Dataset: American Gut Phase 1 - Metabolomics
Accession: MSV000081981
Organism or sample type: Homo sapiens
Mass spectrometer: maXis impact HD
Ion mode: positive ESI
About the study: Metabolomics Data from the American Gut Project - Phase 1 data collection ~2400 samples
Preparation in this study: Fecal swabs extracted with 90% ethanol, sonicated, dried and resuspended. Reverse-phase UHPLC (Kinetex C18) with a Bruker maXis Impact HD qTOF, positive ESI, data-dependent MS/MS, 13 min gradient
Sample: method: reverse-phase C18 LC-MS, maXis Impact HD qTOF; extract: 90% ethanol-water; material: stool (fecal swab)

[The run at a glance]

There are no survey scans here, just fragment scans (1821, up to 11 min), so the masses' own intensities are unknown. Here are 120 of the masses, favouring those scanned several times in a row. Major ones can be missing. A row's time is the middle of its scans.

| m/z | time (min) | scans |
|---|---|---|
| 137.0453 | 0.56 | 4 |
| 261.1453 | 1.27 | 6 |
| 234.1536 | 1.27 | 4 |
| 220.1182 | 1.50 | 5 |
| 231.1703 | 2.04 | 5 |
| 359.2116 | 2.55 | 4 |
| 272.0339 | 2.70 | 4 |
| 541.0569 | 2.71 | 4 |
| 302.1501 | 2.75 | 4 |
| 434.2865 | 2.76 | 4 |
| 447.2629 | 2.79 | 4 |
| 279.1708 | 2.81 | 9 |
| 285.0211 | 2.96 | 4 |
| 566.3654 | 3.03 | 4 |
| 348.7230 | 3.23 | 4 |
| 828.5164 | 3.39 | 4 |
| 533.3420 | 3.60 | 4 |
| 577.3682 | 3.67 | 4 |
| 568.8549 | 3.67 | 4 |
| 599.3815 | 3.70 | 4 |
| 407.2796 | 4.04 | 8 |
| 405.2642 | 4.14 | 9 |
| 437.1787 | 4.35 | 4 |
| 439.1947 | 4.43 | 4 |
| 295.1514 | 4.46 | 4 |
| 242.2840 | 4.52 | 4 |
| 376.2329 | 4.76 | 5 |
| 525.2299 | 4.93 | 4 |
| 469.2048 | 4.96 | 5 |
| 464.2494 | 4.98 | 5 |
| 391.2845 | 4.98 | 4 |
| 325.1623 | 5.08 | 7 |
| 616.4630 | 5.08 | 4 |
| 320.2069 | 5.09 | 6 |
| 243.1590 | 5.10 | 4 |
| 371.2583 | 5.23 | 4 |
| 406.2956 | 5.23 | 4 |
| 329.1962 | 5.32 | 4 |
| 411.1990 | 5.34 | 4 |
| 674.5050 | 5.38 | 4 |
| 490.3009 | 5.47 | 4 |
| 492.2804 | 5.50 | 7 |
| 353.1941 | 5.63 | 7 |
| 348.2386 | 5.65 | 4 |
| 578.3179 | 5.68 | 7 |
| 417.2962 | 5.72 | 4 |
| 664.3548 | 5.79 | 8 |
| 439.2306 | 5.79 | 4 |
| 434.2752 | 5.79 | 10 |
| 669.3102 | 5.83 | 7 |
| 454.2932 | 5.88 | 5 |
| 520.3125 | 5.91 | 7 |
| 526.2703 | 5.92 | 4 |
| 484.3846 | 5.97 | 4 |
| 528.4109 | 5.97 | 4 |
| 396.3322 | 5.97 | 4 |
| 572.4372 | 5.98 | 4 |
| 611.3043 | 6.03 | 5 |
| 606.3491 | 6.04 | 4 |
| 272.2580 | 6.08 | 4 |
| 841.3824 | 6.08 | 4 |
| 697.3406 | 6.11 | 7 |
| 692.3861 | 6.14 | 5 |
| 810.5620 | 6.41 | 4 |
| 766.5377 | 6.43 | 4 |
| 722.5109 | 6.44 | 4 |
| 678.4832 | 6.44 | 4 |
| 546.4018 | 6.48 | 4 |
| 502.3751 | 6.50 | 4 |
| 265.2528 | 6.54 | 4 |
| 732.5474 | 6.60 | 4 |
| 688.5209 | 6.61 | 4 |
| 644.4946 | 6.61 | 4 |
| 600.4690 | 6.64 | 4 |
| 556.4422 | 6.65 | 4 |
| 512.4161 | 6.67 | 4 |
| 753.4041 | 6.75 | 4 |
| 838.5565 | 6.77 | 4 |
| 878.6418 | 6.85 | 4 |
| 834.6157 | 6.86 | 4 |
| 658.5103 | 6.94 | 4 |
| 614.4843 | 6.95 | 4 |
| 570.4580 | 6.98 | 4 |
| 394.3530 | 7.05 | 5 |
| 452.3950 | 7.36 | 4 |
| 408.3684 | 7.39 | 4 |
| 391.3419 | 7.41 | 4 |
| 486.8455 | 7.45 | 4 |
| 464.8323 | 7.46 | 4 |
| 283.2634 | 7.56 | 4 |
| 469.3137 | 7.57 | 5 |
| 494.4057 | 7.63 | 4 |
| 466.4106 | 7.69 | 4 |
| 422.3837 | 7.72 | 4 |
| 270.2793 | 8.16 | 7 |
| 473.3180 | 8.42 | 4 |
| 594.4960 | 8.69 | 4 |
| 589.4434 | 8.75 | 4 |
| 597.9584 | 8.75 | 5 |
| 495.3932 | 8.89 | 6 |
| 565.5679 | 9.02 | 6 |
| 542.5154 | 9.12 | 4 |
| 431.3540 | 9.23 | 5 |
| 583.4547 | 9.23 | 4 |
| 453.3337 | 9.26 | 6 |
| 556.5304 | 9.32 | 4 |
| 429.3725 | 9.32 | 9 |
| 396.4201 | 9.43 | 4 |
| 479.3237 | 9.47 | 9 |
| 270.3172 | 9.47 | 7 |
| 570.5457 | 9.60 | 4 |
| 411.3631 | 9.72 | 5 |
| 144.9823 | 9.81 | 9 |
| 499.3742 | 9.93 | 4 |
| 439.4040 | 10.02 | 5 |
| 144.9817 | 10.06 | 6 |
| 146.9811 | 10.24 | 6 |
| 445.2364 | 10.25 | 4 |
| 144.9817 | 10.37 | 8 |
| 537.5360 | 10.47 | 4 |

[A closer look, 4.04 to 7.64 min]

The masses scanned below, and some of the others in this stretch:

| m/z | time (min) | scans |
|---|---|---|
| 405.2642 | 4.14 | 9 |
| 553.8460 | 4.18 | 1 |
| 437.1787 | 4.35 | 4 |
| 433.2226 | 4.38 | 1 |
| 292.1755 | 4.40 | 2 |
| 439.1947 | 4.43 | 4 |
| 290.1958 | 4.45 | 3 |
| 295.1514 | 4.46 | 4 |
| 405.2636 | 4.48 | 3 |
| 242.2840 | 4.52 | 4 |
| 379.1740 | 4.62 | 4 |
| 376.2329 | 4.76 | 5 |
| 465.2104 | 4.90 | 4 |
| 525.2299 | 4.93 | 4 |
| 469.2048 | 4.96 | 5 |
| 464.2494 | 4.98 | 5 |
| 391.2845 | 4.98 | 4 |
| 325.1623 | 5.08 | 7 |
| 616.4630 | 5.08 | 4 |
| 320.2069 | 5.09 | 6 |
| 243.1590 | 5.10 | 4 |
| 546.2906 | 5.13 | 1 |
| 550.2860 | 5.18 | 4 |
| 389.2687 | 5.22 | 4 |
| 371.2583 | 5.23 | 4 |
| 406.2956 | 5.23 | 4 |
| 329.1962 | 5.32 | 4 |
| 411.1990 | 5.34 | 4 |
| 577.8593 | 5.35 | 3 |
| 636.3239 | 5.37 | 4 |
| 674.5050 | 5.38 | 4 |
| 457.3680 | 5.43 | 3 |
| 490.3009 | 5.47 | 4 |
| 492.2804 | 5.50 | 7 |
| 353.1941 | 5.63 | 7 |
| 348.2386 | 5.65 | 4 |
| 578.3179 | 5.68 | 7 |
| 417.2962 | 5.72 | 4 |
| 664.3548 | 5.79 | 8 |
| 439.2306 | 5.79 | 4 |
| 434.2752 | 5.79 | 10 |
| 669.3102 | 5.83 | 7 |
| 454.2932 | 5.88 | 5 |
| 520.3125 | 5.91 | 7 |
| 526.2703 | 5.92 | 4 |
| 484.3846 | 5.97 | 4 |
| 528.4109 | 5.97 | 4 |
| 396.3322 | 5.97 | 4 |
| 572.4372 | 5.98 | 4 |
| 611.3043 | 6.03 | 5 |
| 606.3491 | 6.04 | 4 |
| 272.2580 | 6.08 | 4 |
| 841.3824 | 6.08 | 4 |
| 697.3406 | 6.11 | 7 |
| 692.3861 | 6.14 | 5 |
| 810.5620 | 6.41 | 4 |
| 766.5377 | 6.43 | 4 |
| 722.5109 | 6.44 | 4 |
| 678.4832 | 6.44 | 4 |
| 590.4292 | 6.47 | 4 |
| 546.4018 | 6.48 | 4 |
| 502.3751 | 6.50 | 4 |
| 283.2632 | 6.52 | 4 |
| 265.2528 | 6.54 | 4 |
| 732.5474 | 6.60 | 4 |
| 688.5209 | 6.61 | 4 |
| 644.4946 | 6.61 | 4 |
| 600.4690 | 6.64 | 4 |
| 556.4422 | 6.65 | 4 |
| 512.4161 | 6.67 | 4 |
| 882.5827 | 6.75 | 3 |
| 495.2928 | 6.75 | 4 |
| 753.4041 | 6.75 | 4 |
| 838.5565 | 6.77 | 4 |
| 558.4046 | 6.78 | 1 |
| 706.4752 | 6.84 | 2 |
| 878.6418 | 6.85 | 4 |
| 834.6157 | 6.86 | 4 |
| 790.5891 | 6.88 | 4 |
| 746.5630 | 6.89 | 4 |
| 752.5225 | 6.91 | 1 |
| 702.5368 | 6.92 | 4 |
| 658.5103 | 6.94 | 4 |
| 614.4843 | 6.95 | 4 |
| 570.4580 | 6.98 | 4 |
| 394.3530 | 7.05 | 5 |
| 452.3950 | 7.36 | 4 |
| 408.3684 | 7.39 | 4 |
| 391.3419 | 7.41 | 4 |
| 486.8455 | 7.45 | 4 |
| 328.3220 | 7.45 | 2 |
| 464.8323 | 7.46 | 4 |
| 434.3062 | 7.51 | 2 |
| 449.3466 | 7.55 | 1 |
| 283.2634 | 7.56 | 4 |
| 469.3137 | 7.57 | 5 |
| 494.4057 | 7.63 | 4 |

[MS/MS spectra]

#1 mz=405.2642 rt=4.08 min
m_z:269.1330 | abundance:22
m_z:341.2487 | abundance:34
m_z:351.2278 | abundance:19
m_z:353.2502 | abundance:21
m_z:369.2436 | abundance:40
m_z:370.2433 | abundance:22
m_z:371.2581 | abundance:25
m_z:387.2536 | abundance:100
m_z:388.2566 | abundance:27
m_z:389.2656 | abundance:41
Composition C24H37O5+; not identified further. Class: Steroids and steroid derivatives.
Annotated peaks: 387.2536: C24H35O4+ loss of H2O | 369.2436: C24H33O3+ loss of 2 H2O | 341.2487: C23H33O2+ loss of CH2O2 + H2O

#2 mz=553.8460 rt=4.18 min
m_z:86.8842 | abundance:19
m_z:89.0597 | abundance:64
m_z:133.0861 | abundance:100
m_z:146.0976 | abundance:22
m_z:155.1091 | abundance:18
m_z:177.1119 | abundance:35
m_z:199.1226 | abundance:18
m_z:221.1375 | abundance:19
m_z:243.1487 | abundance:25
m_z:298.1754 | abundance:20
By mass alone: 89.0597 C4H9O2+. Possible markers: 89.0597 (polyethylene glycol unit). No confident formula. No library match.

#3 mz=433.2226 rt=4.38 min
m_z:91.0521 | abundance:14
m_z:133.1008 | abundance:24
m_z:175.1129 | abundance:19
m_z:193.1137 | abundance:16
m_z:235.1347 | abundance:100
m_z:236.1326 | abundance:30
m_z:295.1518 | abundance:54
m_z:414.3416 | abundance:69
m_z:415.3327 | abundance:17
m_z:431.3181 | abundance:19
No confident formula. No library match.

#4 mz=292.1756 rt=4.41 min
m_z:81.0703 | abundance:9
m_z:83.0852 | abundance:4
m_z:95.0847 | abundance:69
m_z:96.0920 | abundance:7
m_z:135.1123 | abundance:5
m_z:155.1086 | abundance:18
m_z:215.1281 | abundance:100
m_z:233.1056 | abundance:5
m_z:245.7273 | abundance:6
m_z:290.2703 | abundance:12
Likely formula C13H22O6 ([M+NH4]+, ion C13H26NO6+). This ion alone may not settle the call.
Annotated peaks: 215.1281: C11H19O4+ loss of C2H7NO2 | 95.0847: C7H11+ loss of C6H15NO6 | 83.0852: C6H11+ | 81.0703: C6H9+

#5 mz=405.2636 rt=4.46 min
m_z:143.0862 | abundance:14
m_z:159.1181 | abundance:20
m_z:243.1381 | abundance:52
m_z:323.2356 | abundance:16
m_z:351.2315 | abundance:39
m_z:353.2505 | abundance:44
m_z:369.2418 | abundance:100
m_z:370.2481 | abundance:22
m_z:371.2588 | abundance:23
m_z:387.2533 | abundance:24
Composition C24H37O5+; not identified further. Class: Steroids and steroid derivatives.
Chance of each structure: 7beta-hydroxy-3,12-dioxo-5beta-cholan-24-oate, CC(CCC(=O)O)C1CCC2C3C(O)CC4CC(=O)CCC4(C)C3CC(=O)C12C as [M+H]+ (0.12) | CC(CCC(=O)O)C1CCC2C3C(O)CC4CC(O)CCC4(C)C3C(O)C(=O)C12C as [M+H-H2O]+ (0.03) | something else (0.85)
Annotated peaks: 387.2533: C24H35O4+ loss of H2O | 369.2418: C24H33O3+ loss of 2 H2O | 351.2315: C24H31O2+ loss of 3 H2O | 323.2356: C23H31O+ | 243.1381: C16H19O2+ loss of C8H18O3 | 143.0862: C11H11+

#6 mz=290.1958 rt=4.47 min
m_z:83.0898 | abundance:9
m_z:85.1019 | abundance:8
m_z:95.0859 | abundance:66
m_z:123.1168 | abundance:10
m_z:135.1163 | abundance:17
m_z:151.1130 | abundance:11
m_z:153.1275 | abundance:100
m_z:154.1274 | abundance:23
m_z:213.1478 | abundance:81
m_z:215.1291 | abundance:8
Likely formula C14H24O5 ([M+NH4]+, ion C14H28NO5+).
Annotated peaks: 213.1478: C12H21O3+ loss of C2H7NO2 | 153.1275: C10H17O+ loss of C4H11NO4 | 135.1163: C10H15+ | 123.1168: C9H15+ loss of C5H13NO5 | 95.0859: C7H11+ loss of C7H17NO5 | 85.1019: C6H13+

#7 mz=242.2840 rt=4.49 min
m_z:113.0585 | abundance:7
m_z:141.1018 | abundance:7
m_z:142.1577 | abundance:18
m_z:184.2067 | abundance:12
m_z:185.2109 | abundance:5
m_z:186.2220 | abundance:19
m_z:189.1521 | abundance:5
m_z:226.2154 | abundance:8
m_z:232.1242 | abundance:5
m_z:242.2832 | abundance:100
Composition C16H36N+; not identified further.

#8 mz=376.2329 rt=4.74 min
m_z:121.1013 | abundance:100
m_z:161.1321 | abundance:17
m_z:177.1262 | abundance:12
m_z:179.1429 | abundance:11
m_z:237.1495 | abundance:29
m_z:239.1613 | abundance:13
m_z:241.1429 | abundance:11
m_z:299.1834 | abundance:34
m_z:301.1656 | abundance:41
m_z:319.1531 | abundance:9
Likely formula C18H30O7 ([M+NH4]+, ion C18H34NO7+).
Annotated peaks: 301.1656: C15H25O6+ loss of C3H9NO | 299.1834: C16H27O5+ loss of C2H7NO2 | 241.1429: C13H21O4+ loss of C5H13NO3 | 179.1429: C12H19O+ loss of C6H15NO6 | 177.1262: C12H17O+ | 161.1321: C12H17+ | 121.1013: C9H13+

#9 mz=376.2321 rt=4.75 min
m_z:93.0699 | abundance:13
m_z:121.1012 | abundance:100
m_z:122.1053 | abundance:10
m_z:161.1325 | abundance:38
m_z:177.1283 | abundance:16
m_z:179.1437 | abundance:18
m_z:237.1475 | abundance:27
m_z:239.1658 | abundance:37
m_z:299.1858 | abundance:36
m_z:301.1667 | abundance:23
Composition C18H34NO7+; not identified further.
Annotated peaks: 299.1858: C16H27O5+ loss of C2H7NO2 | 239.1658: C17H21N+• | 179.1437: C12H19O+ loss of C6H15NO6 | 161.1325: C12H17+ | 121.1012: C9H13+ | 93.0699: C7H9+

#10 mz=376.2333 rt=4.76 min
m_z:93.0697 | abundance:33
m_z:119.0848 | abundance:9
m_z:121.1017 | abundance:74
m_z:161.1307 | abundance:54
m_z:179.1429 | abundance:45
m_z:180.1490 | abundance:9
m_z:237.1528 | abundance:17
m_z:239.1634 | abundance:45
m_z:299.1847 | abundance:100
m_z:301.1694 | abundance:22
Likely formula C18H30O7 ([M+NH4]+, ion C18H34NO7+).
Annotated peaks: 299.1847: C16H27O5+ loss of C2H7NO2 | 239.1634: C14H23O3+ loss of C4H11NO4 | 179.1429: C12H19O+ loss of C6H15NO6 | 121.1017: C9H13+ | 119.0848: C9H11+ | 93.0697: C7H9+

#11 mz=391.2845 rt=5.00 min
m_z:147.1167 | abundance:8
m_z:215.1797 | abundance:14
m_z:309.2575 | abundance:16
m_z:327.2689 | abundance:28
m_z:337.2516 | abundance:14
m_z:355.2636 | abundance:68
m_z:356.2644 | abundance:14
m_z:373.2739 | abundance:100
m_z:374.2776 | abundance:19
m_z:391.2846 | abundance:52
Composition C24H39O4+; not identified further. Class: Steroids and steroid derivatives.
Annotated peaks: 391.2846: precursor | 373.2739: C24H37O3+ loss of H2O | 355.2636: C24H35O2+ loss of 2 H2O | 337.2516: C24H33O+ loss of 3 H2O | 327.2689: C23H35O+ loss of CH2O2 + H2O | 309.2575: C23H33+ | 215.1797: C16H23+ loss of C8H16O4 | 147.1167: C11H15+

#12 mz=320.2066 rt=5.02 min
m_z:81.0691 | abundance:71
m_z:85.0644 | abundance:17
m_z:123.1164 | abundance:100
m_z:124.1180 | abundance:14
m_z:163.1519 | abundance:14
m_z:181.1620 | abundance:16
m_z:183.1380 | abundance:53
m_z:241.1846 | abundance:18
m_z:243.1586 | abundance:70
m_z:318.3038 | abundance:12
Likely formula C15H26O6 ([M+NH4]+, ion C15H30NO6+).
Annotated peaks: 243.1586: C13H23O4+ loss of C2H7NO2 | 183.1380: C11H19O2+ loss of C4H11NO4 | 123.1164: C9H15+ loss of C6H15NO6 | 85.0644: C5H9O+ | 81.0691: C6H9+

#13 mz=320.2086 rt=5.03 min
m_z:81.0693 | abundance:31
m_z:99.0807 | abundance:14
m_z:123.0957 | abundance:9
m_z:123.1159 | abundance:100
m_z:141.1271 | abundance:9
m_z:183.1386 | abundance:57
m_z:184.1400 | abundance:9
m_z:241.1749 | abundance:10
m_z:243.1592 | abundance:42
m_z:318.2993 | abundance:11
Likely formula C15H26O6 ([M+NH4]+, ion C15H30NO6+).
Annotated peaks: 243.1592: C13H23O4+ loss of C2H7NO2 | 183.1386: C11H19O2+ loss of C4H11NO4 | 141.1271: C9H17O+ loss of C6H13NO5 | 123.1159: C9H15+ loss of C6H15NO6 | 99.0807: C6H11O+ | 81.0693: C6H9+

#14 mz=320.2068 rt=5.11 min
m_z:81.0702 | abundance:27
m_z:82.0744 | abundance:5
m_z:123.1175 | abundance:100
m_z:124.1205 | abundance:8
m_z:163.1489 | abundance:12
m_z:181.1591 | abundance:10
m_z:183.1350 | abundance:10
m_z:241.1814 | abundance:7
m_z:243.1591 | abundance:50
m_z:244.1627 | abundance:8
Likely formula C15H26O6 ([M+NH4]+, ion C15H30NO6+).
Annotated peaks: 243.1591: C13H23O4+ loss of C2H7NO2 | 181.1591: C12H21O+ loss of C3H9NO5 | 123.1175: C9H15+ loss of C6H15NO6 | 81.0702: C6H9+

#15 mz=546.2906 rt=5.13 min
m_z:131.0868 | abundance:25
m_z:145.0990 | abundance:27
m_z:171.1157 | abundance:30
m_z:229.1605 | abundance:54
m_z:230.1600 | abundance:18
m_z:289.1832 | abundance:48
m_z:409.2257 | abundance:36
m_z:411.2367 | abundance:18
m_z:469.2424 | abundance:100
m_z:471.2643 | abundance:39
By mass alone: 171.1157 C13H15+. No confident formula. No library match.

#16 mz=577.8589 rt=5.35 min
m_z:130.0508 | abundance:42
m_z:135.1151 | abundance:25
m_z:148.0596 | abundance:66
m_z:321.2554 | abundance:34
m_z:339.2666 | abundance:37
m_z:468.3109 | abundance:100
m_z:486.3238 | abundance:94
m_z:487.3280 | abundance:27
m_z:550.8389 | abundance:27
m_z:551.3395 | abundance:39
No confident formula. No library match.

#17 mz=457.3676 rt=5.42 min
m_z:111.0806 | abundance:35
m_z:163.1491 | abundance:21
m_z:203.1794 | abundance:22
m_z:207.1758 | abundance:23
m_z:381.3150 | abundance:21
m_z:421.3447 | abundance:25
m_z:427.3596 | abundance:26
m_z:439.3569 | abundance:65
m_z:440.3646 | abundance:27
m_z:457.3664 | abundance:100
Composition C30H49O3+; not identified further.
Annotated peaks: 457.3664: precursor | 440.3646: C30H48O2+• | 439.3569: C30H47O2+ loss of H2O | 421.3447: C30H45O+ loss of 2 H2O | 381.3150: C27H41O+ loss of C3H8O2 | 203.1794: C15H23+ | 111.0806: C7H11O+

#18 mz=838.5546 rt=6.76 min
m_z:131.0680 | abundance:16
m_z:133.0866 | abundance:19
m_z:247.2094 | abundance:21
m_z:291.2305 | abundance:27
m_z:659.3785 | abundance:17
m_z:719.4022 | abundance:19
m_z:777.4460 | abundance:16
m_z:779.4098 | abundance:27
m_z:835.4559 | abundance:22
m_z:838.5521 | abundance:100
No confident formula. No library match.

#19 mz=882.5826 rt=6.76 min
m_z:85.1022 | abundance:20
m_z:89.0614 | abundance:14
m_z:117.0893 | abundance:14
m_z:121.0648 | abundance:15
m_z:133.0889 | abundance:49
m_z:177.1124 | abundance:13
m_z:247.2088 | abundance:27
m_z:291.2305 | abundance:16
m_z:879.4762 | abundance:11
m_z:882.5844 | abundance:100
By mass alone: 121.0648 C8H9O+. No confident formula. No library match.

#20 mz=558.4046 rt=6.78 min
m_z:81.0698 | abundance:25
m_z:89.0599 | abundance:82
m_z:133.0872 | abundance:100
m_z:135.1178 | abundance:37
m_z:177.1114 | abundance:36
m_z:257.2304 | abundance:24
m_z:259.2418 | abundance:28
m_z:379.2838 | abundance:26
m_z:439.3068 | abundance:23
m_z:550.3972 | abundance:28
By mass alone: 89.0599 C4H9O2+, 81.0698 C6H9+. Possible markers: 89.0599 (polyethylene glycol unit). No confident formula. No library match.

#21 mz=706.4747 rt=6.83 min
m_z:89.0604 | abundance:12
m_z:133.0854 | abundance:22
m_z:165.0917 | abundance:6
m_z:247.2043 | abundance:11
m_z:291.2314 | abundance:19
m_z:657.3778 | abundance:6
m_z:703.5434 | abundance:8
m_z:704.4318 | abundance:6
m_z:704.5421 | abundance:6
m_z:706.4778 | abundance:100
By mass alone: 165.0917 C10H13O2+, 89.0604 C4H9O2+. Possible markers: 89.0604 (polyethylene glycol unit). Tentative formulas, best first: C36H68NO12+, score 0.20. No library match.

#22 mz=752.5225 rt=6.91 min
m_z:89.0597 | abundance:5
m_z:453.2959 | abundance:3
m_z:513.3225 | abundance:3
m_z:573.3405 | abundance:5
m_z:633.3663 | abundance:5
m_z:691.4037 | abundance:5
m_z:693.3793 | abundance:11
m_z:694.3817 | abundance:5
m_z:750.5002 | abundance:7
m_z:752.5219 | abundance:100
By mass alone: 89.0597 C4H9O2+. Possible markers: 89.0597 (polyethylene glycol unit). No confident formula. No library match.

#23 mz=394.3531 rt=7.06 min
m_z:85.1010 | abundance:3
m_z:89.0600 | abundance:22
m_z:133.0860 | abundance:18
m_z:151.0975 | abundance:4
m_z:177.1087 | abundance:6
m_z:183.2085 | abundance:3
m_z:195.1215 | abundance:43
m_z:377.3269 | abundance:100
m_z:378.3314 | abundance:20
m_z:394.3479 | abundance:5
Likely formula C21H44O5 ([M+NH4]+, ion C21H48NO5+). Class: Organooxygen compounds.
Chance of each structure for C21H44O5 [M+NH4]+: 2-[2-[2-(2-tridecoxyethoxy)ethoxy]ethoxy]ethanol, CCCCCCCCCCCCCOCCOCCOCCOCCO (0.26) | 2-[2-[2-[2-(11-methyldodecoxy)ethoxy]ethoxy]ethoxy]ethanol, CC(C)CCCCCCCCCCOCCOCCOCCOCCO (0.03) | something else (0.71)
Annotated peaks: 394.3479: precursor | 377.3269: C21H45O5+ loss of NH3 | 195.1215: C8H19O5+ loss of C13H29N

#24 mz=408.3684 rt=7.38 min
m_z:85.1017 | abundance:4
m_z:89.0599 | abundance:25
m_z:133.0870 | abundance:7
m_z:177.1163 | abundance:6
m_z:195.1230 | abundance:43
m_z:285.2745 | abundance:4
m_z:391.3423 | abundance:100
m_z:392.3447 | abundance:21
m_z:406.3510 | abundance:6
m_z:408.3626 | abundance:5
[M+NH4]+ of C22H46O5; a weak lead is 2-[2-[2-(2-tetradecoxyethoxy)ethoxy]ethoxy]ethanol, CCCCCCCCCCCCCCOCCOCCOCCOCCO or something close to it. Class: Organooxygen compounds.
Annotated peaks: 391.3423: C22H47O5+ loss of NH3 | 195.1230: C8H19O5+ | 85.1017: C6H13+

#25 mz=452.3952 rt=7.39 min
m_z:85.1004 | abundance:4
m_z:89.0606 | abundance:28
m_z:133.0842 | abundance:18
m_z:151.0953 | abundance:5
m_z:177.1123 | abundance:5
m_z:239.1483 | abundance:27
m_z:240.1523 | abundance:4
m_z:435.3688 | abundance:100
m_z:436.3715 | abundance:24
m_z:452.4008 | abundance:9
Likely formula C24H50O6 ([M+NH4]+, ion C24H54NO6+). Class: Organooxygen compounds. This scan alone may not settle the call.
Chance of each structure for C24H50O6 [M+NH4]+: CCCCCCCCCCCCCCOCCOCCOCCOCCOCCO (0.47) | something else (0.53)
Annotated peaks: 435.3688: C24H51O6+ loss of NH3 | 239.1483: C10H23O6+ | 151.0953: C6H15O4+

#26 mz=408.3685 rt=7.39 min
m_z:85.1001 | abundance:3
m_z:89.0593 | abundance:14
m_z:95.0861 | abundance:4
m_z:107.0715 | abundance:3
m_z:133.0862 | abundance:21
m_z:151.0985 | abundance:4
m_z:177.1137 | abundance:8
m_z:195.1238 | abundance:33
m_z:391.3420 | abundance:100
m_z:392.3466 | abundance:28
[M+NH4]+ of C22H46O5; a weak lead is 2-[2-[2-(2-tetradecoxyethoxy)ethoxy]ethoxy]ethanol, CCCCCCCCCCCCCCOCCOCCOCCOCCO or something close to it. Class: Organooxygen compounds.
Annotated peaks: 391.3420: C22H47O5+ loss of NH3 | 95.0861: C7H11+

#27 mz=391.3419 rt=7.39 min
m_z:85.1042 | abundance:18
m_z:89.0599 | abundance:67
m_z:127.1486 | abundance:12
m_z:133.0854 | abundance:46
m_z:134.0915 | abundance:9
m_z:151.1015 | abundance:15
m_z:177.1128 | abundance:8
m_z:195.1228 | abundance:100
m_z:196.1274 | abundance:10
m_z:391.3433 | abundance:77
Comes out with scan 24, and the two masses fit one molecule, C22H46O5, as [M+NH4]+ there and [M+H]+ here. The ion is then C22H47O5+.
Chance of each structure for C22H46O5 [M+H]+: 2-[2-[2-(2-tetradecoxyethoxy)ethoxy]ethoxy]ethanol, CCCCCCCCCCCCCCOCCOCCOCCOCCO (0.31) | 2-[2-[2-(2-tetradecan-6-yloxyethoxy)ethoxy]ethoxy]ethanol, CCCCCCCCC(CCCCC)OCCOCCOCCOCCO (0.04) | 1-[2-[2-[2-(2-hexoxyethoxy)ethoxy]ethoxy]ethoxy]octane, CCCCCCCCOCCOCCOCCOCCOCCCCCC (0.04) | 1-[2-[2-[2-(2-heptoxyethoxy)ethoxy]ethoxy]ethoxy]heptane, CCCCCCCOCCOCCOCCOCCOCCCCCCC (0.04) | something else (0.57)
Annotated peaks: 195.1228: C8H19O5+ loss of C14H28 | 127.1486: C9H19+

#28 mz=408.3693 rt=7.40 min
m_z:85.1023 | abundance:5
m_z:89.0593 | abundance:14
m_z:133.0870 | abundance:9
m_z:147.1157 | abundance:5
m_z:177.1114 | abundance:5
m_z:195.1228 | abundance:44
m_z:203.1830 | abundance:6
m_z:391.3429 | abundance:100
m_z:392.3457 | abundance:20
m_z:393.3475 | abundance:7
[M+NH4]+ of C22H46O5; a weak lead is 2-[2-[2-(2-tetradecoxyethoxy)ethoxy]ethoxy]ethanol, CCCCCCCCCCCCCCOCCOCCOCCOCCO or something close to it. Class: Organooxygen compounds.
Annotated peaks: 391.3429: C22H47O5+ loss of NH3 | 195.1228: C8H19O5+ | 147.1157: C11H15+

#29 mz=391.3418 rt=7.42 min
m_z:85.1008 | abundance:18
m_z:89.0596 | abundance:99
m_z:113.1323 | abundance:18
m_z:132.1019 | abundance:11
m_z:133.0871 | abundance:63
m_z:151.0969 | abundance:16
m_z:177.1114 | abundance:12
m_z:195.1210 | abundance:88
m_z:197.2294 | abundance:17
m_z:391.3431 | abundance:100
Comes out with scan 24, and the two masses fit one molecule, C22H46O5, as [M+NH4]+ there and [M+H]+ here. That would make the ion C22H47O5+.

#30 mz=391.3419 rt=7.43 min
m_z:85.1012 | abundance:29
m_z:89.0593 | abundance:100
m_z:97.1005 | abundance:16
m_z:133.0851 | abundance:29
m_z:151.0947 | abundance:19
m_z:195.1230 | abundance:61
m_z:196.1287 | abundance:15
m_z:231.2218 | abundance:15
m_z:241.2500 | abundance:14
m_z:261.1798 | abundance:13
Comes out with scan 24, and together they fit one molecule, C22H46O5, as [M+NH4]+ there and [M+H]+ here. Going by this scan only: By mass alone: 97.1005 C7H13+, 89.0593 C4H9O2+, 85.1012 C6H13+. Possible markers: 89.0593 (polyethylene glycol unit). Tentative formulas, best first: C22H47O5+, score 0.48. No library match.

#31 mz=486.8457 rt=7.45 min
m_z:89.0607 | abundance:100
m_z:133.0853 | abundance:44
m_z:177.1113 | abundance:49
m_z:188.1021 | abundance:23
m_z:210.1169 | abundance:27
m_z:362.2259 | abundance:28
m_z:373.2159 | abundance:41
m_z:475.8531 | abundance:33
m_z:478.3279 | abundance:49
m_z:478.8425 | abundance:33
No confident formula. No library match.

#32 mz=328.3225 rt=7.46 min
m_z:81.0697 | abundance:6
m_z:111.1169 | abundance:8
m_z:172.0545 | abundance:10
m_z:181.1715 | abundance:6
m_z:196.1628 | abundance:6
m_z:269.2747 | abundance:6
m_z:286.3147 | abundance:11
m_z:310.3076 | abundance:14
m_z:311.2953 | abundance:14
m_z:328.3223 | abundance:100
Best ion formula, uncertain: C20H42NO2+.

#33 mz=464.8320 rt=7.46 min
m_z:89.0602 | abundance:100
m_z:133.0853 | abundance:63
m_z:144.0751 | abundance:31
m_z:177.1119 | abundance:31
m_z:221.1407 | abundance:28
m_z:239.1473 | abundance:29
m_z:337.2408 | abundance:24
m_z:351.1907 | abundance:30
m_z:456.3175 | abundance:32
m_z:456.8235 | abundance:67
By mass alone: 89.0602 C4H9O2+. Possible markers: 89.0602 (polyethylene glycol unit). No confident formula. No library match.

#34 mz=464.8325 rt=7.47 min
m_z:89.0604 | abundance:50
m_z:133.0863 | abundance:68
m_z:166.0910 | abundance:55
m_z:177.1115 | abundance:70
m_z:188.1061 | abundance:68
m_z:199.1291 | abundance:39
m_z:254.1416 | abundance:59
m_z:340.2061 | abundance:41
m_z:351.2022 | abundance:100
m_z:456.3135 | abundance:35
By mass alone: 89.0604 C4H9O2+. Possible markers: 89.0604 (polyethylene glycol unit). No confident formula. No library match.

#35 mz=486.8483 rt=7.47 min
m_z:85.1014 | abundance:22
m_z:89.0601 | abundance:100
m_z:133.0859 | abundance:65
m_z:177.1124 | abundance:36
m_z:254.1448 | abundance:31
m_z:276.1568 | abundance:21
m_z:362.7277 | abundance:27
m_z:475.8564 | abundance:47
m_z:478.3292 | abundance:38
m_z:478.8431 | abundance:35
By mass alone: 89.0601 C4H9O2+, 85.1014 C6H13+. Possible markers: 89.0601 (polyethylene glycol unit). No confident formula. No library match.

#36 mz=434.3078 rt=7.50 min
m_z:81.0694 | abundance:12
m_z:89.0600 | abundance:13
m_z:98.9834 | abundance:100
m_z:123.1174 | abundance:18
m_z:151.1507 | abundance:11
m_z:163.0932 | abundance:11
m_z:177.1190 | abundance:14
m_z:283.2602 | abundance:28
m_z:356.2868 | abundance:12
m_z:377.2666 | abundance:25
By mass alone: 123.1174 C9H15+, 89.0600 C4H9O2+, 81.0694 C6H9+. No confident formula. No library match.

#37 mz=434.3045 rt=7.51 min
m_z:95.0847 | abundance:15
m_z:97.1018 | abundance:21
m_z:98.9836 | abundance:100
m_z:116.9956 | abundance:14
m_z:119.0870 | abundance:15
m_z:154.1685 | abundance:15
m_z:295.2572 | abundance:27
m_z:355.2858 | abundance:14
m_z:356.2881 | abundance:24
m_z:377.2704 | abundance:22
By mass alone: 97.1018 C7H13+, 95.0847 C7H11+. Tentative formulas, best first: C22H45NO5P+, score 0.10. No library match.

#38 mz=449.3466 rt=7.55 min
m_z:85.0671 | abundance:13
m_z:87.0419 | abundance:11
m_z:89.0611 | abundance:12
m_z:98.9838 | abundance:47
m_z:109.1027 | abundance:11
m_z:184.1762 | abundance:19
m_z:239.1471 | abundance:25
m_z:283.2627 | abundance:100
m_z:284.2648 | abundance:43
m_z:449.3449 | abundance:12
Best ion formula, uncertain: C24H49O7+.

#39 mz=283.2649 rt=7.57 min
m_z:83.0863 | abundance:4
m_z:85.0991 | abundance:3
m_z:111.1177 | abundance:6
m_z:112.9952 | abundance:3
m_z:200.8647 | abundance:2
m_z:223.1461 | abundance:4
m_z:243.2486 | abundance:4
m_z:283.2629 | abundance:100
Best ion formula, uncertain: C18H35O2+. This scan alone may not settle the call.

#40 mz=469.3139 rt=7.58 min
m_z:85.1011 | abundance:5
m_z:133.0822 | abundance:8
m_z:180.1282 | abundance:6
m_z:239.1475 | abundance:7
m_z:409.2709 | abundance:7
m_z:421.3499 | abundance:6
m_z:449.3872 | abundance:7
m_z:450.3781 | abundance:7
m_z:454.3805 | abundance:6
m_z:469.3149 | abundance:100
Best ion formula, uncertain: C24H46NaO7+. This ion alone may not settle the call.

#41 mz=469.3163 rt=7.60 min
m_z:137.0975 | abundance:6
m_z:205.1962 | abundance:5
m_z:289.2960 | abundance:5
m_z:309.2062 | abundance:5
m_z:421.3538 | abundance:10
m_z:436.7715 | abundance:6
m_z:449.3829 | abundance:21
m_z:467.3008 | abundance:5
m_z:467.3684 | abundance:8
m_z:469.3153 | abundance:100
No confident formula. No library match.

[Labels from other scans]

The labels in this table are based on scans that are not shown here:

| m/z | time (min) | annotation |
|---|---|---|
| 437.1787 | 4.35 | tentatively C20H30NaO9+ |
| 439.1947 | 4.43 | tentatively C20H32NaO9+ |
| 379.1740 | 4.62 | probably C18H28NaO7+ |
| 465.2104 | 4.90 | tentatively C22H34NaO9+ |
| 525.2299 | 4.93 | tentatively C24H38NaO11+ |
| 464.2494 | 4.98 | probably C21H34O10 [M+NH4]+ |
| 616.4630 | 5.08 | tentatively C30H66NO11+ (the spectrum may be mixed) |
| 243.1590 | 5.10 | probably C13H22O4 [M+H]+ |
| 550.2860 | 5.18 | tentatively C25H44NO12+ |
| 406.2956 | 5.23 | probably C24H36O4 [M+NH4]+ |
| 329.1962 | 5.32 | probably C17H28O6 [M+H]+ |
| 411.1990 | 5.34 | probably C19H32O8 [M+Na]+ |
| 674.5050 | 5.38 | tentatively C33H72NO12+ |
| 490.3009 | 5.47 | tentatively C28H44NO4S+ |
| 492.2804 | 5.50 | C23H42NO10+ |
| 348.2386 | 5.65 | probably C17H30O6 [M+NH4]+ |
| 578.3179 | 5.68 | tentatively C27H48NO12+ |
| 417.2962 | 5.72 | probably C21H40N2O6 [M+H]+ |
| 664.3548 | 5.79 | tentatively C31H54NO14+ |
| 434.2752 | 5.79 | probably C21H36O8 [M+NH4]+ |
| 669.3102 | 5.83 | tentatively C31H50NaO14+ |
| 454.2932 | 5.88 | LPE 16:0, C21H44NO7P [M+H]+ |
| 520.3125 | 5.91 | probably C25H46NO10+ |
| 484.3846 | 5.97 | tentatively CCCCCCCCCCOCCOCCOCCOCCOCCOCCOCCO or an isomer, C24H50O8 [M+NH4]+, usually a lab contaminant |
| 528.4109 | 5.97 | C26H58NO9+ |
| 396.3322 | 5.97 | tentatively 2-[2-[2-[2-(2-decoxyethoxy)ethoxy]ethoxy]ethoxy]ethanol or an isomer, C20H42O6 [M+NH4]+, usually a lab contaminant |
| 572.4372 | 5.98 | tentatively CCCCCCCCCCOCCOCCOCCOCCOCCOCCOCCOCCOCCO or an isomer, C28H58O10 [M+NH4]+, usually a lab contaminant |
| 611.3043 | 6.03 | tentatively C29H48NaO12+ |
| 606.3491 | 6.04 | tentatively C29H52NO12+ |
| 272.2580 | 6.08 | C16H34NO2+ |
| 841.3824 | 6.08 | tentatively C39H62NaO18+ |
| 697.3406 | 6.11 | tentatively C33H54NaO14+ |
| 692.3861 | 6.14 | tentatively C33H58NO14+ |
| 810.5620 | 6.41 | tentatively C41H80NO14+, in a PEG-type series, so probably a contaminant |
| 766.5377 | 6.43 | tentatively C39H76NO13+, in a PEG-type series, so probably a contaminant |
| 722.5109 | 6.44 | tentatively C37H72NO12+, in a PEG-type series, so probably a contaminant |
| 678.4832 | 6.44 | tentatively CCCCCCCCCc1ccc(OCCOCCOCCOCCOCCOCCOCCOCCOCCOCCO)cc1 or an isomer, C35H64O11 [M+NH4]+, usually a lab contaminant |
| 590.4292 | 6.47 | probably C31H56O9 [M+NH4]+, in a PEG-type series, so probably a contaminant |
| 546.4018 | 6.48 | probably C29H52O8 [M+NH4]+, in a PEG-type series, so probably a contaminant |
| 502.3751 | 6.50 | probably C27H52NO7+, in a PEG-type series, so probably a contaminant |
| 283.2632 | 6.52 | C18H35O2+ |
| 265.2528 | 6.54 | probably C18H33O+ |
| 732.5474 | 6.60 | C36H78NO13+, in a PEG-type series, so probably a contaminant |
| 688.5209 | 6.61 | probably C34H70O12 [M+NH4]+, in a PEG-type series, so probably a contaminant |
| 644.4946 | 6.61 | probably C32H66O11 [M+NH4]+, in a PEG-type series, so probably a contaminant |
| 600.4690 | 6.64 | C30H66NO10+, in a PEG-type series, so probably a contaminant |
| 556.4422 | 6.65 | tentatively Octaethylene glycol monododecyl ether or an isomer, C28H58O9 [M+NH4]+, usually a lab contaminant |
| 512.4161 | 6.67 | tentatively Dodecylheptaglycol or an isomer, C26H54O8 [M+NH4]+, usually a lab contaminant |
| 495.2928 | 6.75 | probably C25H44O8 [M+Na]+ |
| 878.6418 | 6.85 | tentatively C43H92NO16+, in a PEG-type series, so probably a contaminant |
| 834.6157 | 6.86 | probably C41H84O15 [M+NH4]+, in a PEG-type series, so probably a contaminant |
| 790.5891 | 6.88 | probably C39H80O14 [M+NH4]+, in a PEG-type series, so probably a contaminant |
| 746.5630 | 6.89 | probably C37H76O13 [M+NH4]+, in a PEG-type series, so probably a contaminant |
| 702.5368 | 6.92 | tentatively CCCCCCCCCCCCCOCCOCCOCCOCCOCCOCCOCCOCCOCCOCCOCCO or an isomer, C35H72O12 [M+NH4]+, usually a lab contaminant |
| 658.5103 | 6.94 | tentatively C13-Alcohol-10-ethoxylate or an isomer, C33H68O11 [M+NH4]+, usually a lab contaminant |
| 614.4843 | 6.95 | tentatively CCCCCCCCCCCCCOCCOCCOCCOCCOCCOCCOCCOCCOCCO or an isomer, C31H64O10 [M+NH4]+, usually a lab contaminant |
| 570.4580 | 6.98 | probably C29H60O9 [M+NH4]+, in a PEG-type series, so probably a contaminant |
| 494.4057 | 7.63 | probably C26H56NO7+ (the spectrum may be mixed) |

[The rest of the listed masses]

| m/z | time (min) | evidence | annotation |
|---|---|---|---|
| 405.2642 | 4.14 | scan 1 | C24H37O5+ |
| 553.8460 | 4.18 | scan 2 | unassigned |
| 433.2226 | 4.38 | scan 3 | unassigned |
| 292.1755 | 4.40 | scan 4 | probably C13H22O6 [M+NH4]+ |
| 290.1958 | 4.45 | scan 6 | probably C14H24O5 [M+NH4]+ |
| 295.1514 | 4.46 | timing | probably [M+Na]+ of the molecule that gives 290.1958 (C14H24O5) |
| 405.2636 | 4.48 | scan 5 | C24H37O5+ |
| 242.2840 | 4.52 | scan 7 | probably C16H36N+ |
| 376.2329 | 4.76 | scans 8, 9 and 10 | probably C18H30O7 [M+NH4]+ |
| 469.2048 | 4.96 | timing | probably [M+Na]+ of the molecule that gives 464.2494 (C21H34O10) |
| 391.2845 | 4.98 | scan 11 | C24H39O4+ |
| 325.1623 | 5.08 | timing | probably [M+Na]+ of the molecule that gives 320.2069 (C15H26O6) |
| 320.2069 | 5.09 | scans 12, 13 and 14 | probably C15H26O6 [M+NH4]+ |
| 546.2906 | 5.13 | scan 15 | unassigned |
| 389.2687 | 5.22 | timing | probably [M+H]+ of the molecule that gives 406.2956 (C24H36O4) |
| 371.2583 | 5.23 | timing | probably [M+H-H2O]+ of the molecule that gives 406.2956 (C24H36O4) |
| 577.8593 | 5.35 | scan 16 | unassigned |
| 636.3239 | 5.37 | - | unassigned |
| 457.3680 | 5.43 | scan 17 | C30H49O3+ |
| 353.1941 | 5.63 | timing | probably [M+Na]+ of the molecule that gives 348.2386 (C17H30O6) |
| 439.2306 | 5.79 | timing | probably [M+Na]+ of the molecule that gives 434.2752 (C21H36O8) |
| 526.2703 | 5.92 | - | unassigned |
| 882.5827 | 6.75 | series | probably an ethoxylated polymer, in a series 44.026 Da apart in neutral mass |
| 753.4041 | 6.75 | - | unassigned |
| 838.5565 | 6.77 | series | probably an ethoxylated polymer, in a series 44.026 Da apart in neutral mass |
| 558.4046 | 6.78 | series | probably an ethoxylated polymer, in a series 44.026 Da apart in neutral mass |
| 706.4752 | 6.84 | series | probably an ethoxylated polymer, in a series 44.026 Da apart in neutral mass |
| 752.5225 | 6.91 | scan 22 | unassigned |
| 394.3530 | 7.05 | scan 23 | probably C21H44O5 [M+NH4]+ |
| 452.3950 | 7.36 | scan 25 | probably C24H50O6 [M+NH4]+ |
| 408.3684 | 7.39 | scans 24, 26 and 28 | tentatively 2-[2-[2-(2-tetradecoxyethoxy)ethoxy]ethoxy]ethanol or an isomer, C22H46O5 [M+NH4]+, usually a lab contaminant |
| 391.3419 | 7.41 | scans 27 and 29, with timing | probably [M+H]+ of the molecule that gives 408.3684 (C22H46O5), usually a lab contaminant |
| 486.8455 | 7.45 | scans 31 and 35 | unassigned |
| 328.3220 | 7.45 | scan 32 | tentatively C20H42NO2+ |
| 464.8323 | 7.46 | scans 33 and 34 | unassigned |
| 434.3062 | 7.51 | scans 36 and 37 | unassigned |
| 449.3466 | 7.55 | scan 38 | tentatively C24H49O7+ |
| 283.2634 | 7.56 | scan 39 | tentatively C18H35O2+ |
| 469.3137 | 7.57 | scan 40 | tentatively C24H46NaO7+ |

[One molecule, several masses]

- At 4.45 min, 2 masses probably come from one molecule, C14H24O5: 290.1958 [M+NH4]+ and 295.1514 [M+Na]+.
- At 4.98 min, 2 masses probably come from one molecule, C21H34O10: 464.2494 [M+NH4]+ and 469.2048 [M+Na]+.
- At 5.09 min, 2 masses probably come from one molecule, C15H26O6: 320.2069 [M+NH4]+ and 325.1623 [M+Na]+.
- At 5.23 min, 3 masses probably come from one molecule, C24H36O4: 406.2956 [M+NH4]+, 389.2687 [M+H]+ and 371.2583 [M+H-H2O]+.
- At 5.65 min, 2 masses probably come from one molecule, C17H30O6: 348.2386 [M+NH4]+ and 353.1941 [M+Na]+.
- At 5.79 min, 2 masses probably come from one molecule, C21H36O8: 434.2752 [M+NH4]+ and 439.2306 [M+Na]+.
- At 7.39 min, 2 masses probably come from one molecule, tentatively 2-[2-[2-(2-tetradecoxyethoxy)ethoxy]ethoxy]ethanol or an isomer (C22H46O5), usually a lab contaminant: 408.3684 [M+NH4]+ and 391.3419 [M+H]+.